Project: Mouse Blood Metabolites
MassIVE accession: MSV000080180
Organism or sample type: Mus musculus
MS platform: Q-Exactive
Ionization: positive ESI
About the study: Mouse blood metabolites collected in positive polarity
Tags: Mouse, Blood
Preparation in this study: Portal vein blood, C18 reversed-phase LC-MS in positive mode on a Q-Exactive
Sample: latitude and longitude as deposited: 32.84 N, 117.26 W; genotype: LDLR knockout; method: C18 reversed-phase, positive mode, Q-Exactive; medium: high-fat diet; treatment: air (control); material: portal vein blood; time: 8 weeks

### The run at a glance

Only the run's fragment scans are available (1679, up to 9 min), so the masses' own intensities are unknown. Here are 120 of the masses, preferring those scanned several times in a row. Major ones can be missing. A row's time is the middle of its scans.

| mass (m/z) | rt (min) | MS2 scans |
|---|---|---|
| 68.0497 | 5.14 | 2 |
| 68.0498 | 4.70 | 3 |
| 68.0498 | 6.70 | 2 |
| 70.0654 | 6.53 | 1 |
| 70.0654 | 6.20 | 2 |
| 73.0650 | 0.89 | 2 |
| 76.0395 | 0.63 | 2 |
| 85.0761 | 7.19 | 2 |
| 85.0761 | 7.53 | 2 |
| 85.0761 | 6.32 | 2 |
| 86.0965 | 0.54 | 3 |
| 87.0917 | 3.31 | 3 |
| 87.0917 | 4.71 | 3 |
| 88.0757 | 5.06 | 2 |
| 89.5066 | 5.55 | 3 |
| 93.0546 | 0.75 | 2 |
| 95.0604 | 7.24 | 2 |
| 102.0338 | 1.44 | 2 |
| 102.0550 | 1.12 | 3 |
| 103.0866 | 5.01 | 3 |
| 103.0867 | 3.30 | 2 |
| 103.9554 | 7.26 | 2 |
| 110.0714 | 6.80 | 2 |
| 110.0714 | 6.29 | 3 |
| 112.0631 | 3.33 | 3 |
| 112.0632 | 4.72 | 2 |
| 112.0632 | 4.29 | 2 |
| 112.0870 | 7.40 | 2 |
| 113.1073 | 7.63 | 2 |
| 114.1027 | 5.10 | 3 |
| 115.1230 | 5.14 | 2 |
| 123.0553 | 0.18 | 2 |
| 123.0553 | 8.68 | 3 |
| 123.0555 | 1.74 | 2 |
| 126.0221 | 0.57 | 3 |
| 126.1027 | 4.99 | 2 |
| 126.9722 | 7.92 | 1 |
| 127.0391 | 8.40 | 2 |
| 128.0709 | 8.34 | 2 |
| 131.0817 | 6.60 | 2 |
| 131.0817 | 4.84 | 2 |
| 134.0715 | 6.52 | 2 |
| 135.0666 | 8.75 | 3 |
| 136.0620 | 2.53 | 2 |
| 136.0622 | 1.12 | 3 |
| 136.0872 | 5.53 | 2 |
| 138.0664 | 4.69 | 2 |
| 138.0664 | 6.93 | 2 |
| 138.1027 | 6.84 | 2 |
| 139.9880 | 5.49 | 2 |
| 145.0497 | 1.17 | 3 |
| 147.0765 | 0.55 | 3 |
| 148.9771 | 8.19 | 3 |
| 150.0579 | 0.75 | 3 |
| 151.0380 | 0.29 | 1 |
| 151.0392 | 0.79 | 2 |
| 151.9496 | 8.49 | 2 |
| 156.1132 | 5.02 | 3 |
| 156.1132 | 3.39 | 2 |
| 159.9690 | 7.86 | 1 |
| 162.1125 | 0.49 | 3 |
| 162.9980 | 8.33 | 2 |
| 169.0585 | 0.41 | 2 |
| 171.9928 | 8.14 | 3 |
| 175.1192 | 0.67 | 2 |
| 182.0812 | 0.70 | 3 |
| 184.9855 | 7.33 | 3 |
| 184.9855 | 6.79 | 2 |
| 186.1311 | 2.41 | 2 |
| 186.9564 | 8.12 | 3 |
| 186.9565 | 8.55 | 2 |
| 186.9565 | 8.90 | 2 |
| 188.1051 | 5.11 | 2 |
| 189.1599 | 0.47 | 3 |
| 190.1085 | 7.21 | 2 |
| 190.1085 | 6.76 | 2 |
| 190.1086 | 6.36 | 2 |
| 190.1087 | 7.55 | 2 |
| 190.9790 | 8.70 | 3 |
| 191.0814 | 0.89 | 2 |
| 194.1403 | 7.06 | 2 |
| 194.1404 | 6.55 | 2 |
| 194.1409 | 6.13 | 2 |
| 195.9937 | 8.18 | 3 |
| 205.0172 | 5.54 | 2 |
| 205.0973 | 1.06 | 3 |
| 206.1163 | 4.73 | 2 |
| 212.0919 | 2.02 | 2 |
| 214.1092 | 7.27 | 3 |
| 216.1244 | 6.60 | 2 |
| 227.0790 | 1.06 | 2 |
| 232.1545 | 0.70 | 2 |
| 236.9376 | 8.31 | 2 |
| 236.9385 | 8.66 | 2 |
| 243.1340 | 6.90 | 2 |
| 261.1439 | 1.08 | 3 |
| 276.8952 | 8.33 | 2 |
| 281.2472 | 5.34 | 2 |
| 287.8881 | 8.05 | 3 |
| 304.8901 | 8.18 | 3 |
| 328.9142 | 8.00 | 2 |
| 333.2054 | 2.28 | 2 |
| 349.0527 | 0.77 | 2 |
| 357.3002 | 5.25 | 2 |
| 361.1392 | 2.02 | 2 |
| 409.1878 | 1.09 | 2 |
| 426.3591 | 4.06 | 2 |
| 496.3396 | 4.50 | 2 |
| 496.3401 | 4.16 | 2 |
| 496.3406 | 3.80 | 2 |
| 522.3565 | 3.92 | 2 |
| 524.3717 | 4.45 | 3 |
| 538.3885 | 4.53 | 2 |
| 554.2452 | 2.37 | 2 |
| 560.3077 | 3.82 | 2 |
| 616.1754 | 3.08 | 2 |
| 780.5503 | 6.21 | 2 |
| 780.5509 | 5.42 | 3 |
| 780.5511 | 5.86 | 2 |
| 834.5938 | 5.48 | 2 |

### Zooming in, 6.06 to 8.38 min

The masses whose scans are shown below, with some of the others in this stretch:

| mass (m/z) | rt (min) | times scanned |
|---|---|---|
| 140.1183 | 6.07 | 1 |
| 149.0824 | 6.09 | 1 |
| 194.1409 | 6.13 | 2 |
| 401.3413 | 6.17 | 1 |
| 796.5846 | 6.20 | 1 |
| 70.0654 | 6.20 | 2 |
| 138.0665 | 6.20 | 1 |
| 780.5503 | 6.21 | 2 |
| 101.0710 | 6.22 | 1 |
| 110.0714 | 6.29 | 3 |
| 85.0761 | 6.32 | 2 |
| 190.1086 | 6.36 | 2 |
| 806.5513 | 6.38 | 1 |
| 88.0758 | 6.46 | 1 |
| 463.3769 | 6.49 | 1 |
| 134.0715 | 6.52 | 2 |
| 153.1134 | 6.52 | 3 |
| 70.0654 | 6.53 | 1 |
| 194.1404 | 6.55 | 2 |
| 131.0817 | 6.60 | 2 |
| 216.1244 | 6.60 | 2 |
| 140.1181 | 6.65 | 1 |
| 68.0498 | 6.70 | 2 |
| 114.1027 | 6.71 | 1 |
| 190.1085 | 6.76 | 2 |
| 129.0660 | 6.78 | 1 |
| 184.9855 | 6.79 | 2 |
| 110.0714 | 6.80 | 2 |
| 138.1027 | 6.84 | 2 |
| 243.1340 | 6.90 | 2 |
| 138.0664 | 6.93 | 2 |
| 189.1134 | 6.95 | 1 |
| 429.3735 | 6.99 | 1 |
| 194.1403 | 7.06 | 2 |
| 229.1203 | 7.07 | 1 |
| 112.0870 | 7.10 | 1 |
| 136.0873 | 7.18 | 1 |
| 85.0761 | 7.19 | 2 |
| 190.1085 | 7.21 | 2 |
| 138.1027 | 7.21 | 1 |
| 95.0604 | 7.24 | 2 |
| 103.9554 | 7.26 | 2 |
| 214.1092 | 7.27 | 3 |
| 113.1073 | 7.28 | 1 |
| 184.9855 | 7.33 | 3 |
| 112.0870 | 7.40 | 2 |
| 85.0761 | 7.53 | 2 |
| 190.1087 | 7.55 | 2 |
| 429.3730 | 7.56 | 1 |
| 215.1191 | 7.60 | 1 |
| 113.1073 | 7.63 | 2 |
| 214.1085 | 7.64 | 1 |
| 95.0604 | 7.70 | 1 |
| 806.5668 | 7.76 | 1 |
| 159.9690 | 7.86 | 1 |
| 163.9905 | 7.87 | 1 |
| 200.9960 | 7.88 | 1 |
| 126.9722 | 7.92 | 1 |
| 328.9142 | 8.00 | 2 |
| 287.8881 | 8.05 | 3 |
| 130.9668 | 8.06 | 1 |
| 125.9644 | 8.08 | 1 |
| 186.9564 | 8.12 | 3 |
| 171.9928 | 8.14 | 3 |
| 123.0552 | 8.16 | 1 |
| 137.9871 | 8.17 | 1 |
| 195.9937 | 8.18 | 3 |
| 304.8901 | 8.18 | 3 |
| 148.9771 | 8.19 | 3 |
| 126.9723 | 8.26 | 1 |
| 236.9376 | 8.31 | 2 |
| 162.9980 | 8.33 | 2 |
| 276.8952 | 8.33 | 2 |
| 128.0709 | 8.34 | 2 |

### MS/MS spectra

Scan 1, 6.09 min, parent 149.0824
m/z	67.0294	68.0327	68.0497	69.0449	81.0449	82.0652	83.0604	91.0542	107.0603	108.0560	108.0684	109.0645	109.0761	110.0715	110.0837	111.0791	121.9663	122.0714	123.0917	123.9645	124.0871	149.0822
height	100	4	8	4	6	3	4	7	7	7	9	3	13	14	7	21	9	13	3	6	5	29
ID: The ion is C7H9N4+. Estimated probability 1.00.
Peaks:
  67.0294 C3H3N2+ (C4H6N2 lost)
  68.0497 C4H6N+ (C3H3N3 lost)
  69.0449 C3H5N2+ (C4H4N2 lost)
  81.0449 C4H5N2+ (C3H4N2 lost)
  83.0604 C4H7N2+ (C3H2N2 lost)
  107.0603 C6H7N2+ (CH2N2 lost)
  108.0560 C5H6N3+ (C2H3N lost)
  109.0761 C6H9N2+ (CN2 lost)
  110.0715 C5H8N3+ (C2HN lost)
  122.0714 C6H8N3+ (HCN lost)
  149.0822 C7H9N4+ precursor

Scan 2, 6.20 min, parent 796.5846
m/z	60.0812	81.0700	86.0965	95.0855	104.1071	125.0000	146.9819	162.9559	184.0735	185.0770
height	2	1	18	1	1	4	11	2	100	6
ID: Ion formula probably C45H83NO8P+.
Peaks:
  86.0965 C5H12N+
  125.0000 C2H6O4P+
  184.0735 C5H15NO4P+

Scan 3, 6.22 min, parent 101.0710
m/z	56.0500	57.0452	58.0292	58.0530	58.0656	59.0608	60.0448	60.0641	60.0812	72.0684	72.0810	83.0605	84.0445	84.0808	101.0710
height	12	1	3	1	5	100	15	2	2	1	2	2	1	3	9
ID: The ion is C4H9N2O+. Estimated probability 1.00.
Peaks:
  56.0500 C3H6N+ (CH3NO lost)
  58.0656 C3H8N+ (HNCO lost)
  59.0608 C2H7N2+ (C2H2O lost)
  60.0448 C2H6NO+ (C2H3N lost)
  101.0710 C4H9N2O+ precursor

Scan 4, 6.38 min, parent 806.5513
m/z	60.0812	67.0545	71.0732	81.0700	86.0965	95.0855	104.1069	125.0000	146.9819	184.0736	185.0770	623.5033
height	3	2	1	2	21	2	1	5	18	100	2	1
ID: The ion is C42H81NO11P+. Estimated probability 0.96. Likely class: Glycerophospholipids.
Peaks:
  86.0965 C5H12N+
  125.0000 C2H6O4P+
  184.0736 C5H15NO4P+

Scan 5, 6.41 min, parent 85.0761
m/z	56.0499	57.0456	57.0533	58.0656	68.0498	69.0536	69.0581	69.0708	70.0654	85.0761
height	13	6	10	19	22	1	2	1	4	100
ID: The ion is C4H9N2+. Estimated probability 0.92.
Peaks:
  56.0499 C3H6N+ (CH3N lost)
  57.0456 C2H5N2+ (C2H4 lost)
  58.0656 C3H8N+ (HCN lost)
  68.0498 C4H6N+ (NH3 lost)
  85.0761 C4H9N2+ precursor

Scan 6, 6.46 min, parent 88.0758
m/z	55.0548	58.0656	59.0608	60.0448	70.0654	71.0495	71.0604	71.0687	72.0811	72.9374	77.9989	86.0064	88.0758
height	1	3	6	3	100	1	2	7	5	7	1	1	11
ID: Likely formula C4H9NO ([M+H]+, ion C4H10NO+). Estimated probability 0.99.
Peaks:
  70.0654 C4H8N+ (H2O lost)
  88.0758 C4H10NO+ precursor
Structure candidates for C4H9NO [M+H]+, most likely first:
  4-Aminobutanal, NCCCC=O, p=13%
  not listed, p=87%

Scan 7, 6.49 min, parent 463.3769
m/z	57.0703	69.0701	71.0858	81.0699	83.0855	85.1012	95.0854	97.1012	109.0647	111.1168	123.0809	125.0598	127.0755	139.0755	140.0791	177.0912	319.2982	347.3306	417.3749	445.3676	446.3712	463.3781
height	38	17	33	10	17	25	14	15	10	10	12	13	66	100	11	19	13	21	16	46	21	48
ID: The ion is C29H51O4+. Estimated probability 0.98.
Peaks:
  57.0703 C4H9+
  69.0701 C5H9+
  71.0858 C5H11+
  81.0699 C6H9+
  83.0855 C6H11+
  85.1012 C6H13+
  95.0854 C7H11+
  97.1012 C7H13+
  109.0647 C7H9O+
  111.1168 C8H15+
  123.0809 C8H11O+
  125.0598 C7H9O2+
  127.0755 C7H11O2+
  139.0755 C8H11O2+
  177.0912 C11H13O2+
  319.2982 C22H39O+
  347.3306 C24H43O+
  417.3749 C28H49O2+ (CH2O2 lost)
  445.3676 C29H49O3+ (H2O lost)
  463.3781 C29H51O4+ precursor

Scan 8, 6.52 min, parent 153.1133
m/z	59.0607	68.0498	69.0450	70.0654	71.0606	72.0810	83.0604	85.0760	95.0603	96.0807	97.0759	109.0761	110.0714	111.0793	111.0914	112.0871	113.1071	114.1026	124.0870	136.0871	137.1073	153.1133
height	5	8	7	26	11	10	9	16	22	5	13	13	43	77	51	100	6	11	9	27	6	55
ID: The ion is C7H13N4+. Estimated probability 1.00.
Peaks:
  59.0607 C2H7N2+ (C5H6N2 lost)
  68.0498 C4H6N+ (C3H7N3 lost)
  69.0450 C3H5N2+ (C4H8N2 lost)
  70.0654 C4H8N+ (C3H5N3 lost)
  71.0606 C3H7N2+ (C4H6N2 lost)
  72.0810 C4H10N+ (C3H3N3 lost)
  83.0604 C4H7N2+ (C3H6N2 lost)
  85.0760 C4H9N2+ (C3H4N2 lost)
  95.0603 C5H7N2+ (C2H6N2 lost)
  96.0807 C6H10N+ (CH3N3 lost)
  97.0759 C5H9N2+ (C2H4N2 lost)
  109.0761 C6H9N2+ (CH4N2 lost)
  110.0714 C5H8N3+ (C2H5N lost)
  111.0914 C6H11N2+ (CH2N2 lost)
  112.0871 C5H10N3+ (C2H3N lost)
  113.1071 C6H13N2+ (CN2 lost)
  114.1026 C5H12N3+ (C2HN lost)
  124.0870 C6H10N3+ (CH3N lost)
  136.0871 C7H10N3+ (NH3 lost)
  153.1133 C7H13N4+ precursor

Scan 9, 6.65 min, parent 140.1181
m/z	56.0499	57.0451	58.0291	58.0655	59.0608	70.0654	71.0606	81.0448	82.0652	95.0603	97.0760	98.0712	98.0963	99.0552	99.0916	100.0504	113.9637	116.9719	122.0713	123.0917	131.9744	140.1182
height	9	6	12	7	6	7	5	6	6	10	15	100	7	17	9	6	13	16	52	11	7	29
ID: The ion is C7H14N3+. Estimated probability 1.00.
Peaks:
  56.0499 C3H6N+ (C4H8N2 lost)
  57.0451 C2H5N2+ (C5H9N lost)
  58.0655 C3H8N+ (C4H6N2 lost)
  59.0608 C2H7N2+ (C5H7N lost)
  70.0654 C4H8N+ (C3H6N2 lost)
  71.0606 C3H7N2+ (C4H7N lost)
  81.0448 C4H5N2+ (C3H9N lost)
  82.0652 C5H8N+ (C2H6N2 lost)
  95.0603 C5H7N2+ (C2H7N lost)
  97.0760 C5H9N2+ (C2H5N lost)
  98.0712 C4H8N3+ (C3H6 lost)
  98.0963 C6H12N+ (CH2N2 lost)
  99.0916 C5H11N2+ (C2H3N lost)
  123.0917 C7H11N2+ (NH3 lost)
  140.1182 C7H14N3+ precursor

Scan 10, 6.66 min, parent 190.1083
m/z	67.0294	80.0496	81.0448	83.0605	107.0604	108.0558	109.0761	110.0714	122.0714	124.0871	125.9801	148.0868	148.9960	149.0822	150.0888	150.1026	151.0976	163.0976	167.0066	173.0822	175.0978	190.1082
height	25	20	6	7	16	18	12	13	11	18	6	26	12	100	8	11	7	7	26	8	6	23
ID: The ion is C9H12N5+. Estimated probability 0.97.
Peaks:
  67.0294 C3H3N2+
  80.0496 C5H6N+
  81.0448 C4H5N2+
  83.0605 C4H7N2+
  107.0604 C6H7N2+ (C3H5N3 lost)
  108.0558 C5H6N3+ (C4H6N2 lost)
  109.0761 C6H9N2+ (C3H3N3 lost)
  110.0714 C5H8N3+ (C4H4N2 lost)
  122.0714 C6H8N3+ (C3H4N2 lost)
  124.0871 C6H10N3+ (C3H2N2 lost)
  148.0868 C8H10N3+ (CH2N2 lost)
  149.0822 C7H9N4+ (C2H3N lost)
  150.1026 C8H12N3+ (CN2 lost)
  151.0976 C7H11N4+ (C2HN lost)
  163.0976 C8H11N4+ (HCN lost)
  173.0822 C9H9N4+ (NH3 lost)
  190.1082 C9H12N5+ precursor

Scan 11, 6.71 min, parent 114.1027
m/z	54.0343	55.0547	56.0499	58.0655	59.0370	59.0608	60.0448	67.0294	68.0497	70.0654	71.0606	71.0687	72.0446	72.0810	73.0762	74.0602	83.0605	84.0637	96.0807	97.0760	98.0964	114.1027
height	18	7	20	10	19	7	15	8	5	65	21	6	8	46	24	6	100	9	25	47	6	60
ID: The ion is C5H12N3+. Estimated probability 1.00.
Peaks:
  54.0343 C3H4N+ (C2H8N2 lost)
  55.0547 C4H7+ (CH5N3 lost)
  56.0499 C3H6N+ (C2H6N2 lost)
  58.0655 C3H8N+ (C2H4N2 lost)
  59.0608 C2H7N2+ (C3H5N lost)
  68.0497 C4H6N+ (CH6N2 lost)
  70.0654 C4H8N+ (CH4N2 lost)
  71.0606 C3H7N2+ (C2H5N lost)
  72.0810 C4H10N+ (CH2N2 lost)
  73.0762 C3H9N2+ (C2H3N lost)
  83.0605 C4H7N2+ (CH5N lost)
  97.0760 C5H9N2+ (NH3 lost)
  114.1027 C5H12N3+ precursor

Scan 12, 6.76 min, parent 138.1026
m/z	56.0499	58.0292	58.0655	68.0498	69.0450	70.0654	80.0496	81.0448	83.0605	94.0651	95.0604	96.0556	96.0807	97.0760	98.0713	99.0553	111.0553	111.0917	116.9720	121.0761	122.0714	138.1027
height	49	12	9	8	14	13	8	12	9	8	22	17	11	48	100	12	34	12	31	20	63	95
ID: The ion is C7H12N3+. Estimated probability 0.96.
Peaks:
  56.0499 C3H6N+ (C4H6N2 lost)
  58.0655 C3H8N+ (C4H4N2 lost)
  68.0498 C4H6N+ (C3H6N2 lost)
  69.0450 C3H5N2+ (C4H7N lost)
  70.0654 C4H8N+ (C3H4N2 lost)
  80.0496 C5H6N+ (C2H6N2 lost)
  81.0448 C4H5N2+ (C3H7N lost)
  83.0605 C4H7N2+ (C3H5N lost)
  94.0651 C6H8N+ (CH4N2 lost)
  95.0604 C5H7N2+ (C2H5N lost)
  96.0556 C4H6N3+ (C3H6 lost)
  96.0807 C6H10N+ (CH2N2 lost)
  97.0760 C5H9N2+ (C2H3N lost)
  98.0713 C4H8N3+ (C3H4 lost)
  111.0917 C6H11N2+ (HCN lost)
  121.0761 C7H9N2+ (NH3 lost)
  122.0714 C6H8N3+ (CH4 lost)
  138.1027 C7H12N3+ precursor

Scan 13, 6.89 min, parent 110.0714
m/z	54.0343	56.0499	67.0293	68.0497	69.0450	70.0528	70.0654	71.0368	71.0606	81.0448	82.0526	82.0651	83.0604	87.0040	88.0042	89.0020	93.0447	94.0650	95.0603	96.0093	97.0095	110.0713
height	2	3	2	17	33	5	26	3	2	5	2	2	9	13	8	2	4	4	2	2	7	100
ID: The ion is C5H8N3+. Estimated probability 1.00.
Peaks:
  54.0343 C3H4N+ (C2H4N2 lost)
  56.0499 C3H6N+ (C2H2N2 lost)
  67.0293 C3H3N2+ (C2H5N lost)
  68.0497 C4H6N+ (CH2N2 lost)
  69.0450 C3H5N2+ (C2H3N lost)
  70.0654 C4H8N+ (CN2 lost)
  71.0606 C3H7N2+ (C2HN lost)
  81.0448 C4H5N2+ (CH3N lost)
  83.0604 C4H7N2+ (HCN lost)
  93.0447 C5H5N2+ (NH3 lost)
  110.0713 C5H8N3+ precursor

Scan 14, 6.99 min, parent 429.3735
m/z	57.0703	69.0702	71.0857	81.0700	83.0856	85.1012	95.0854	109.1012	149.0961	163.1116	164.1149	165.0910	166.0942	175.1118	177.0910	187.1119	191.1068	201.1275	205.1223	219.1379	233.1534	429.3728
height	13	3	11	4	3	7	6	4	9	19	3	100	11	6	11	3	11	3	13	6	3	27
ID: The ion is C29H49O2+. Estimated probability 0.99. Likely class: Prenol lipids.
Peaks:
  57.0703 C4H9+
  71.0857 C5H11+
  81.0700 C6H9+
  85.1012 C6H13+
  95.0854 C7H11+
  109.1012 C8H13+
  149.0961 C10H13O+
  163.1116 C11H15O+
  165.0910 C10H13O2+
  175.1118 C12H15O+
  177.0910 C11H13O2+
  191.1068 C12H15O2+
  205.1223 C13H17O2+
  219.1379 C14H19O2+
  429.3728 C29H49O2+ precursor

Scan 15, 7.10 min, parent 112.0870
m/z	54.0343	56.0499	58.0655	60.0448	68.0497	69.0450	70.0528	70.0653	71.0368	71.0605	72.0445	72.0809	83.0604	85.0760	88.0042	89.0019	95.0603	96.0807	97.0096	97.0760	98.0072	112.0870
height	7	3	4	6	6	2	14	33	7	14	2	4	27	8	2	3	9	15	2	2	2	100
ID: The ion is C5H10N3+. Estimated probability 1.00.
Peaks:
  54.0343 C3H4N+ (C2H6N2 lost)
  56.0499 C3H6N+ (C2H4N2 lost)
  58.0655 C3H8N+ (C2H2N2 lost)
  68.0497 C4H6N+ (CH4N2 lost)
  69.0450 C3H5N2+ (C2H5N lost)
  70.0653 C4H8N+ (CH2N2 lost)
  71.0605 C3H7N2+ (C2H3N lost)
  72.0809 C4H10N+ (CN2 lost)
  83.0604 C4H7N2+ (CH3N lost)
  85.0760 C4H9N2+ (HCN lost)
  95.0603 C5H7N2+ (NH3 lost)
  112.0870 C5H10N3+ precursor

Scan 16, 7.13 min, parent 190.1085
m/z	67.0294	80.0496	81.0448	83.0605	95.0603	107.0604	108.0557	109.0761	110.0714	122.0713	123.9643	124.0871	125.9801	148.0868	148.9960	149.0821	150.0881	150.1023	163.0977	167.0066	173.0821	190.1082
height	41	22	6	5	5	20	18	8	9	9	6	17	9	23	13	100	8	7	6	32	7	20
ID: The ion is C9H12N5+. Estimated probability 0.99.
Peaks:
  67.0294 C3H3N2+
  80.0496 C5H6N+
  81.0448 C4H5N2+
  83.0605 C4H7N2+
  95.0603 C5H7N2+ (C4H5N3 lost)
  107.0604 C6H7N2+ (C3H5N3 lost)
  108.0557 C5H6N3+ (C4H6N2 lost)
  109.0761 C6H9N2+ (C3H3N3 lost)
  110.0714 C5H8N3+ (C4H4N2 lost)
  122.0713 C6H8N3+ (C3H4N2 lost)
  124.0871 C6H10N3+ (C3H2N2 lost)
  148.0868 C8H10N3+ (CH2N2 lost)
  149.0821 C7H9N4+ (C2H3N lost)
  150.1023 C8H12N3+ (CN2 lost)
  163.0977 C8H11N4+ (HCN lost)
  173.0821 C9H9N4+ (NH3 lost)
  190.1082 C9H12N5+ precursor

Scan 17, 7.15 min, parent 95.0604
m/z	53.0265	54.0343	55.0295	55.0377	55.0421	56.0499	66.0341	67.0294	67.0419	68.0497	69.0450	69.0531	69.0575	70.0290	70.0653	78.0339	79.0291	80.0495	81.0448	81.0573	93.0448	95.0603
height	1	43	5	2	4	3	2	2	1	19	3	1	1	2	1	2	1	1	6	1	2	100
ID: The ion is C5H7N2+. Estimated probability 0.92.
Peaks:
  54.0343 C3H4N+ (C2H3N lost)
  55.0295 C2H3N2+ (C3H4 lost)
  56.0499 C3H6N+ (C2HN lost)
  67.0294 C3H3N2+ (C2H4 lost)
  68.0497 C4H6N+ (HCN lost)
  69.0450 C3H5N2+ (C2H2 lost)
  78.0339 C5H4N+ (NH3 lost)
  81.0448 C4H5N2+ (CH2 lost)
  95.0603 C5H7N2+ precursor

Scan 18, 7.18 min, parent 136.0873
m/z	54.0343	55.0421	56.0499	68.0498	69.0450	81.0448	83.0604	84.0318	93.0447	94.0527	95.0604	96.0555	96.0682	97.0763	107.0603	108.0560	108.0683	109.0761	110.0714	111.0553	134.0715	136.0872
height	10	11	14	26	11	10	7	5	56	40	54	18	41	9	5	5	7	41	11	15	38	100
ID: The ion is C7H10N3+. Estimated probability 0.94.
Peaks:
  54.0343 C3H4N+ (C4H6N2 lost)
  56.0499 C3H6N+ (C4H4N2 lost)
  68.0498 C4H6N+ (C3H4N2 lost)
  69.0450 C3H5N2+ (C4H5N lost)
  81.0448 C4H5N2+ (C3H5N lost)
  83.0604 C4H7N2+ (C3H3N lost)
  93.0447 C5H5N2+ (C2H5N lost)
  94.0527 C5H6N2+•
  95.0604 C5H7N2+ (C2H3N lost)
  96.0555 C4H6N3+ (C3H4 lost)
  97.0763 C5H9N2+ (C2HN lost)
  107.0603 C6H7N2+ (CH3N lost)
  108.0560 C5H6N3+ (C2H4 lost)
  108.0683 C6H8N2+•
  109.0761 C6H9N2+ (HCN lost)
  110.0714 C5H8N3+ (C2H2 lost)
  136.0872 C7H10N3+ precursor

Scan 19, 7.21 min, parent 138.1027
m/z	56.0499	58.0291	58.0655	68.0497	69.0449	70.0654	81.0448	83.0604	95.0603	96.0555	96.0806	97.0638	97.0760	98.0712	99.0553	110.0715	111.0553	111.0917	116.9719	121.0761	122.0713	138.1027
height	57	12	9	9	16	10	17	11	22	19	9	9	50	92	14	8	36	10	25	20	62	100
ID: The ion is C7H12N3+. Estimated probability 0.96.
Peaks:
  56.0499 C3H6N+ (C4H6N2 lost)
  58.0655 C3H8N+ (C4H4N2 lost)
  68.0497 C4H6N+ (C3H6N2 lost)
  69.0449 C3H5N2+ (C4H7N lost)
  70.0654 C4H8N+ (C3H4N2 lost)
  81.0448 C4H5N2+ (C3H7N lost)
  83.0604 C4H7N2+ (C3H5N lost)
  95.0603 C5H7N2+ (C2H5N lost)
  96.0555 C4H6N3+ (C3H6 lost)
  96.0806 C6H10N+ (CH2N2 lost)
  97.0760 C5H9N2+ (C2H3N lost)
  98.0712 C4H8N3+ (C3H4 lost)
  110.0715 C5H8N3+ (C2H4 lost)
  111.0917 C6H11N2+ (HCN lost)
  121.0761 C7H9N2+ (NH3 lost)
  122.0713 C6H8N3+ (CH4 lost)
  138.1027 C7H12N3+ precursor

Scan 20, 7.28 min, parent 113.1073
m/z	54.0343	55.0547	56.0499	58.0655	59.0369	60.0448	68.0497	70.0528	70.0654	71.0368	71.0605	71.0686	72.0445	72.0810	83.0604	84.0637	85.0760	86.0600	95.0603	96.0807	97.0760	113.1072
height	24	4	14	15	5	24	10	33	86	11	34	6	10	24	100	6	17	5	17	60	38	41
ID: Likely formula C6H12N2 ([M+H]+, ion C6H13N2+). Estimated probability 0.88.
Peaks:
  54.0343 C3H4N+ (C3H9N lost)
  55.0547 C4H7+ (C2H6N2 lost)
  56.0499 C3H6N+ (C3H7N lost)
  58.0655 C3H8N+ (C3H5N lost)
  68.0497 C4H6N+ (C2H7N lost)
  70.0654 C4H8N+ (C2H5N lost)
  71.0605 C3H7N2+ (C3H6 lost)
  72.0810 C4H10N+ (C2H3N lost)
  83.0604 C4H7N2+ (C2H6 lost)
  85.0760 C4H9N2+ (C2H4 lost)
  96.0807 C6H10N+ (NH3 lost)
  97.0760 C5H9N2+ (CH4 lost)
  113.1072 C6H13N2+ precursor

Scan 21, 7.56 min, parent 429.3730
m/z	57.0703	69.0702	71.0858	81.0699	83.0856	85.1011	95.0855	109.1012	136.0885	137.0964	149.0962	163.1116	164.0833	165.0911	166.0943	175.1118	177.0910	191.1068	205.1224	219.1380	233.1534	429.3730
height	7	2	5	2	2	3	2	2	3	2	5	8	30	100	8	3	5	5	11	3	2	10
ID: The ion is C29H49O2+. Estimated probability 0.98. Likely class: Prenol lipids.
Peaks:
  57.0703 C4H9+
  71.0858 C5H11+
  149.0962 C10H13O+
  163.1116 C11H15O+
  164.0833 C10H12O2+•
  165.0911 C10H13O2+
  177.0910 C11H13O2+
  191.1068 C12H15O2+
  205.1224 C13H17O2+
  429.3730 C29H49O2+ precursor
Structure candidates for C29H48O2 [M+H]+, most likely first:
  Cc1c(C)c2c(c(C)c1O)CCC(C)(C=CCC(C)CCCC(C)CCCC(C)C)O2, p=26%
  not listed, p=74%

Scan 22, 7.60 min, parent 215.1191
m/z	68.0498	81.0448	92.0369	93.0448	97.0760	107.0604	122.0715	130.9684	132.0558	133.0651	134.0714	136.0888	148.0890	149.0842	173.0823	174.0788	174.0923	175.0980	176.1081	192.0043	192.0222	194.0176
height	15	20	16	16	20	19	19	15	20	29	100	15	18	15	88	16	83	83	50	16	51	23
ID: Fragments with one fitting formula: 107.0604 C6H7N2+, 97.0760 C5H9N2+, 93.0448 C5H5N2+, 81.0448 C4H5N2+, 68.0498 C4H6N+.

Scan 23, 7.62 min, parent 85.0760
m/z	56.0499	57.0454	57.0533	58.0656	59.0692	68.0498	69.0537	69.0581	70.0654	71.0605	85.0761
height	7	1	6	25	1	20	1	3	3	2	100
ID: The ion is C4H9N2+. Estimated probability 0.92.
Peaks:
  56.0499 C3H6N+ (CH3N lost)
  57.0454 C2H5N2+ (C2H4 lost)
  58.0656 C3H8N+ (HCN lost)
  68.0498 C4H6N+ (NH3 lost)
  71.0605 C3H7N2+ (CH2 lost)
  85.0761 C4H9N2+ precursor

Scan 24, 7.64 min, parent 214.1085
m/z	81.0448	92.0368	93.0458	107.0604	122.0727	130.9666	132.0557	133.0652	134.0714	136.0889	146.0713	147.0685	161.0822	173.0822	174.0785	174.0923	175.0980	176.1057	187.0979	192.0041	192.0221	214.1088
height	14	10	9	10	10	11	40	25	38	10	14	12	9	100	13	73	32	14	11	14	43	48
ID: The ion is C11H12N5+. Estimated probability 0.96.
Peaks:
  81.0448 C4H5N2+
  92.0368 C5H4N2+•
  93.0458 C5H5N2+
  107.0604 C6H7N2+
  132.0557 C7H6N3+ (C4H6N2 lost)
  134.0714 C7H8N3+ (C4H4N2 lost)
  146.0713 C8H8N3+ (C3H4N2 lost)
  161.0822 C8H9N4+ (C3H3N lost)
  173.0822 C9H9N4+ (C2H3N lost)
  174.0785 C8H8N5+ (C3H4 lost)
  187.0979 C10H11N4+ (HCN lost)
  214.1088 C11H12N5+ precursor

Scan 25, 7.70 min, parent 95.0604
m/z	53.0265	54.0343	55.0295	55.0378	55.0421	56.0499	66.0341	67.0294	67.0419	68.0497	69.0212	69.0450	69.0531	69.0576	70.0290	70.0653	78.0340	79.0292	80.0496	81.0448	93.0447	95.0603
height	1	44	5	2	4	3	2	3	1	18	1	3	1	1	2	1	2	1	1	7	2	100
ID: The ion is C5H7N2+. Estimated probability 0.92.
Peaks:
  54.0343 C3H4N+ (C2H3N lost)
  55.0295 C2H3N2+ (C3H4 lost)
  56.0499 C3H6N+ (C2HN lost)
  66.0341 C4H4N+ (CH3N lost)
  67.0294 C3H3N2+ (C2H4 lost)
  68.0497 C4H6N+ (HCN lost)
  69.0450 C3H5N2+ (C2H2 lost)
  78.0340 C5H4N+ (NH3 lost)
  81.0448 C4H5N2+ (CH2 lost)
  95.0603 C5H7N2+ precursor

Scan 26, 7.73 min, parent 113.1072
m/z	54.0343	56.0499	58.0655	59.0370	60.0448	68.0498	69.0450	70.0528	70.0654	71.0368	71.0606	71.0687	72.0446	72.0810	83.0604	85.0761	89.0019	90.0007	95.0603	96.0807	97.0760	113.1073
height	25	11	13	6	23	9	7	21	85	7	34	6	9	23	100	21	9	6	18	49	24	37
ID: Likely formula C6H12N2 ([M+H]+, ion C6H13N2+). Estimated probability 0.93.
Peaks:
  54.0343 C3H4N+ (C3H9N lost)
  56.0499 C3H6N+ (C3H7N lost)
  58.0655 C3H8N+ (C3H5N lost)
  68.0498 C4H6N+ (C2H7N lost)
  69.0450 C3H5N2+ (C3H8 lost)
  70.0654 C4H8N+ (C2H5N lost)
  71.0606 C3H7N2+ (C3H6 lost)
  72.0810 C4H10N+ (C2H3N lost)
  83.0604 C4H7N2+ (C2H6 lost)
  85.0761 C4H9N2+ (C2H4 lost)
  96.0807 C6H10N+ (NH3 lost)
  97.0760 C5H9N2+ (CH4 lost)
  113.1073 C6H13N2+ precursor

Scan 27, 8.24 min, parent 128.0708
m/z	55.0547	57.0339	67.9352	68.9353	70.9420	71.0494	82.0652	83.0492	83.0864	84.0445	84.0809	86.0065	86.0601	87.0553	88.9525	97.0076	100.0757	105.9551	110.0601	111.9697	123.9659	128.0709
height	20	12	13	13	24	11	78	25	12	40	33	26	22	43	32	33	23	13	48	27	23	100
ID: The ion is C6H10NO2+. Estimated probability 1.00.
Peaks:
  55.0547 C4H7+ (C2H3NO2 lost)
  57.0339 C3H5O+ (C3H5NO lost)
  71.0494 C4H7O+ (C2H3NO lost)
  82.0652 C5H8N+ (CH2O2 lost)
  83.0492 C5H7O+ (CH3NO lost)
  84.0445 C4H6NO+ (C2H4O lost)
  84.0809 C5H10N+ (CO2 lost)
  86.0601 C4H8NO+ (C2H2O lost)
  100.0757 C5H10NO+ (CO lost)
  110.0601 C6H8NO+ (H2O lost)
  128.0709 C6H10NO2+ precursor
Structure candidates for C6H9NO2 [M+H]+, most likely first:
  O=C(O)C1=NCCCC1, p=7%
  8-oxa-3-azabicyclo[5.1.0]octan-2-one, O=C1NCCCC2OC12, p=4%
  3,3a,4,5,6,6a-hexahydrofuro[3,2-b]pyrrol-2-one, O=C1CC2NCCC2O1, p=4%
  not listed, p=85%

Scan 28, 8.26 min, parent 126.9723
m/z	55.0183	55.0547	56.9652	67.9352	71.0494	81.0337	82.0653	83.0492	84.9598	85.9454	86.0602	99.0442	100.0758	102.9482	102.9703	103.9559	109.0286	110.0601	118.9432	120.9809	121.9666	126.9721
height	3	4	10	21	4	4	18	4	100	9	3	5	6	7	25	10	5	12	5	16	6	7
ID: Likely inorganic or metal-containing ion. Estimated probability 0.80.

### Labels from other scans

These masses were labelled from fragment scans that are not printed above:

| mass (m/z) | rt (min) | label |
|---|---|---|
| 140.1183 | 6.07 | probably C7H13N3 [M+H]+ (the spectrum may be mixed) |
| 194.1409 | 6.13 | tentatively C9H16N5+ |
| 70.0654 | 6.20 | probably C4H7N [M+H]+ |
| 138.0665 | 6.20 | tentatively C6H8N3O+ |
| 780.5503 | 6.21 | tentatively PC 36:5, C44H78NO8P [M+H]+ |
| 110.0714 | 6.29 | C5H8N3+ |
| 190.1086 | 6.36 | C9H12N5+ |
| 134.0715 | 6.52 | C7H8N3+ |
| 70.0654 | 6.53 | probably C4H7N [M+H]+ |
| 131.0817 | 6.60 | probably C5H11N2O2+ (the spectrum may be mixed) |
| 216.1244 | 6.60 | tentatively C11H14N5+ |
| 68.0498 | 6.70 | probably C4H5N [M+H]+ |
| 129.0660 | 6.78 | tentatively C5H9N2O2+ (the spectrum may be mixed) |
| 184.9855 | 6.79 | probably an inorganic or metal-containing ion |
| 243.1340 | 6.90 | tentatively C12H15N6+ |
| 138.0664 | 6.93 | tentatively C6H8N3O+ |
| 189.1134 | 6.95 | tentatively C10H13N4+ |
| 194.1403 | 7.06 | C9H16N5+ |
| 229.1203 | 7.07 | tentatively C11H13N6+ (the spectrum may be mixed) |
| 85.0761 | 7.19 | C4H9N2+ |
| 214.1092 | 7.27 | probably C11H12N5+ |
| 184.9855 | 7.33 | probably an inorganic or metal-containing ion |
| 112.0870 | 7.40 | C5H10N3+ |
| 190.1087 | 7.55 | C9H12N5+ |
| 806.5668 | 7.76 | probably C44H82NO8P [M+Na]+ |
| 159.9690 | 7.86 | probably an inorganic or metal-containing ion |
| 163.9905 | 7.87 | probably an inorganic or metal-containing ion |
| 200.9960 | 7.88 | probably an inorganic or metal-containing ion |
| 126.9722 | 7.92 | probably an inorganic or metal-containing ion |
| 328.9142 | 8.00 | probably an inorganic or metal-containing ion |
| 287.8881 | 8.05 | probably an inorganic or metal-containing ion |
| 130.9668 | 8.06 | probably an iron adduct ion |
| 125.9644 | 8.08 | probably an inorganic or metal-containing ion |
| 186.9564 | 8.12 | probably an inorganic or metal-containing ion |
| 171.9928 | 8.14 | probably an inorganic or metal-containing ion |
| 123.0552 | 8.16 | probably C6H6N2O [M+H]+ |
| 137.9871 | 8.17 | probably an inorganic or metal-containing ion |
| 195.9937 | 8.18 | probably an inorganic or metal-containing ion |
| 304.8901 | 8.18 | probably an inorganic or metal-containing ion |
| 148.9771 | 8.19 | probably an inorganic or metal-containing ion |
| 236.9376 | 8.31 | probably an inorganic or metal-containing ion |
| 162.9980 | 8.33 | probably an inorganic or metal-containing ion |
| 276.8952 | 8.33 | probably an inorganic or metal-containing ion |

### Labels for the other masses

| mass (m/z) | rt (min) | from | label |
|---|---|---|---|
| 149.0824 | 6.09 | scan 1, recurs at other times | C7H9N4+ (perhaps background, or a peak's tail) |
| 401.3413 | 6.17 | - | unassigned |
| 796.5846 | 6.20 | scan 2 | tentatively C45H83NO8P+ |
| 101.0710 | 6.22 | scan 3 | C4H9N2O+ |
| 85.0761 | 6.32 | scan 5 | C4H9N2+ |
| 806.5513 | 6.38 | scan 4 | C42H81NO11P+ |
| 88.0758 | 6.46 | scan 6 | probably C4H9NO [M+H]+ |
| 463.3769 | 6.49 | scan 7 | C29H51O4+ |
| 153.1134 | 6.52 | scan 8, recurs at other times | C7H13N4+ (perhaps background, or a peak's tail) |
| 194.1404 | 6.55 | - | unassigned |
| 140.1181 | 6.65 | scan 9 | C7H14N3+ |
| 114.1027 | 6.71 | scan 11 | C5H12N3+ |
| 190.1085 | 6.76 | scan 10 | C9H12N5+ |
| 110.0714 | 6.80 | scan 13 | C5H8N3+ |
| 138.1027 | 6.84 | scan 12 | C7H12N3+ |
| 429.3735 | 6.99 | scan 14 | C29H49O2+ |
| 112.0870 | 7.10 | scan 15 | C5H10N3+ |
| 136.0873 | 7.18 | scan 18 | C7H10N3+ |
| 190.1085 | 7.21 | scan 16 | C9H12N5+ |
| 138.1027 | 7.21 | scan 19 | C7H12N3+ |
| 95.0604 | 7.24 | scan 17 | C5H7N2+ |
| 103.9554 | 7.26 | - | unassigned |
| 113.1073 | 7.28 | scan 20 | probably C6H12N2 [M+H]+ |
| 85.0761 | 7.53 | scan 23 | C4H9N2+ |
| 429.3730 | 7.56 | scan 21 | C29H49O2+ |
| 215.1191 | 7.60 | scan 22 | unassigned |
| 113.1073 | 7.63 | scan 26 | probably C6H12N2 [M+H]+ |
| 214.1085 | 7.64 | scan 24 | C11H12N5+ |
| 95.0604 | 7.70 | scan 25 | C5H7N2+ |
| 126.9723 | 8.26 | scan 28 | probably an inorganic or metal-containing ion |
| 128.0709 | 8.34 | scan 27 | C6H10NO2+ |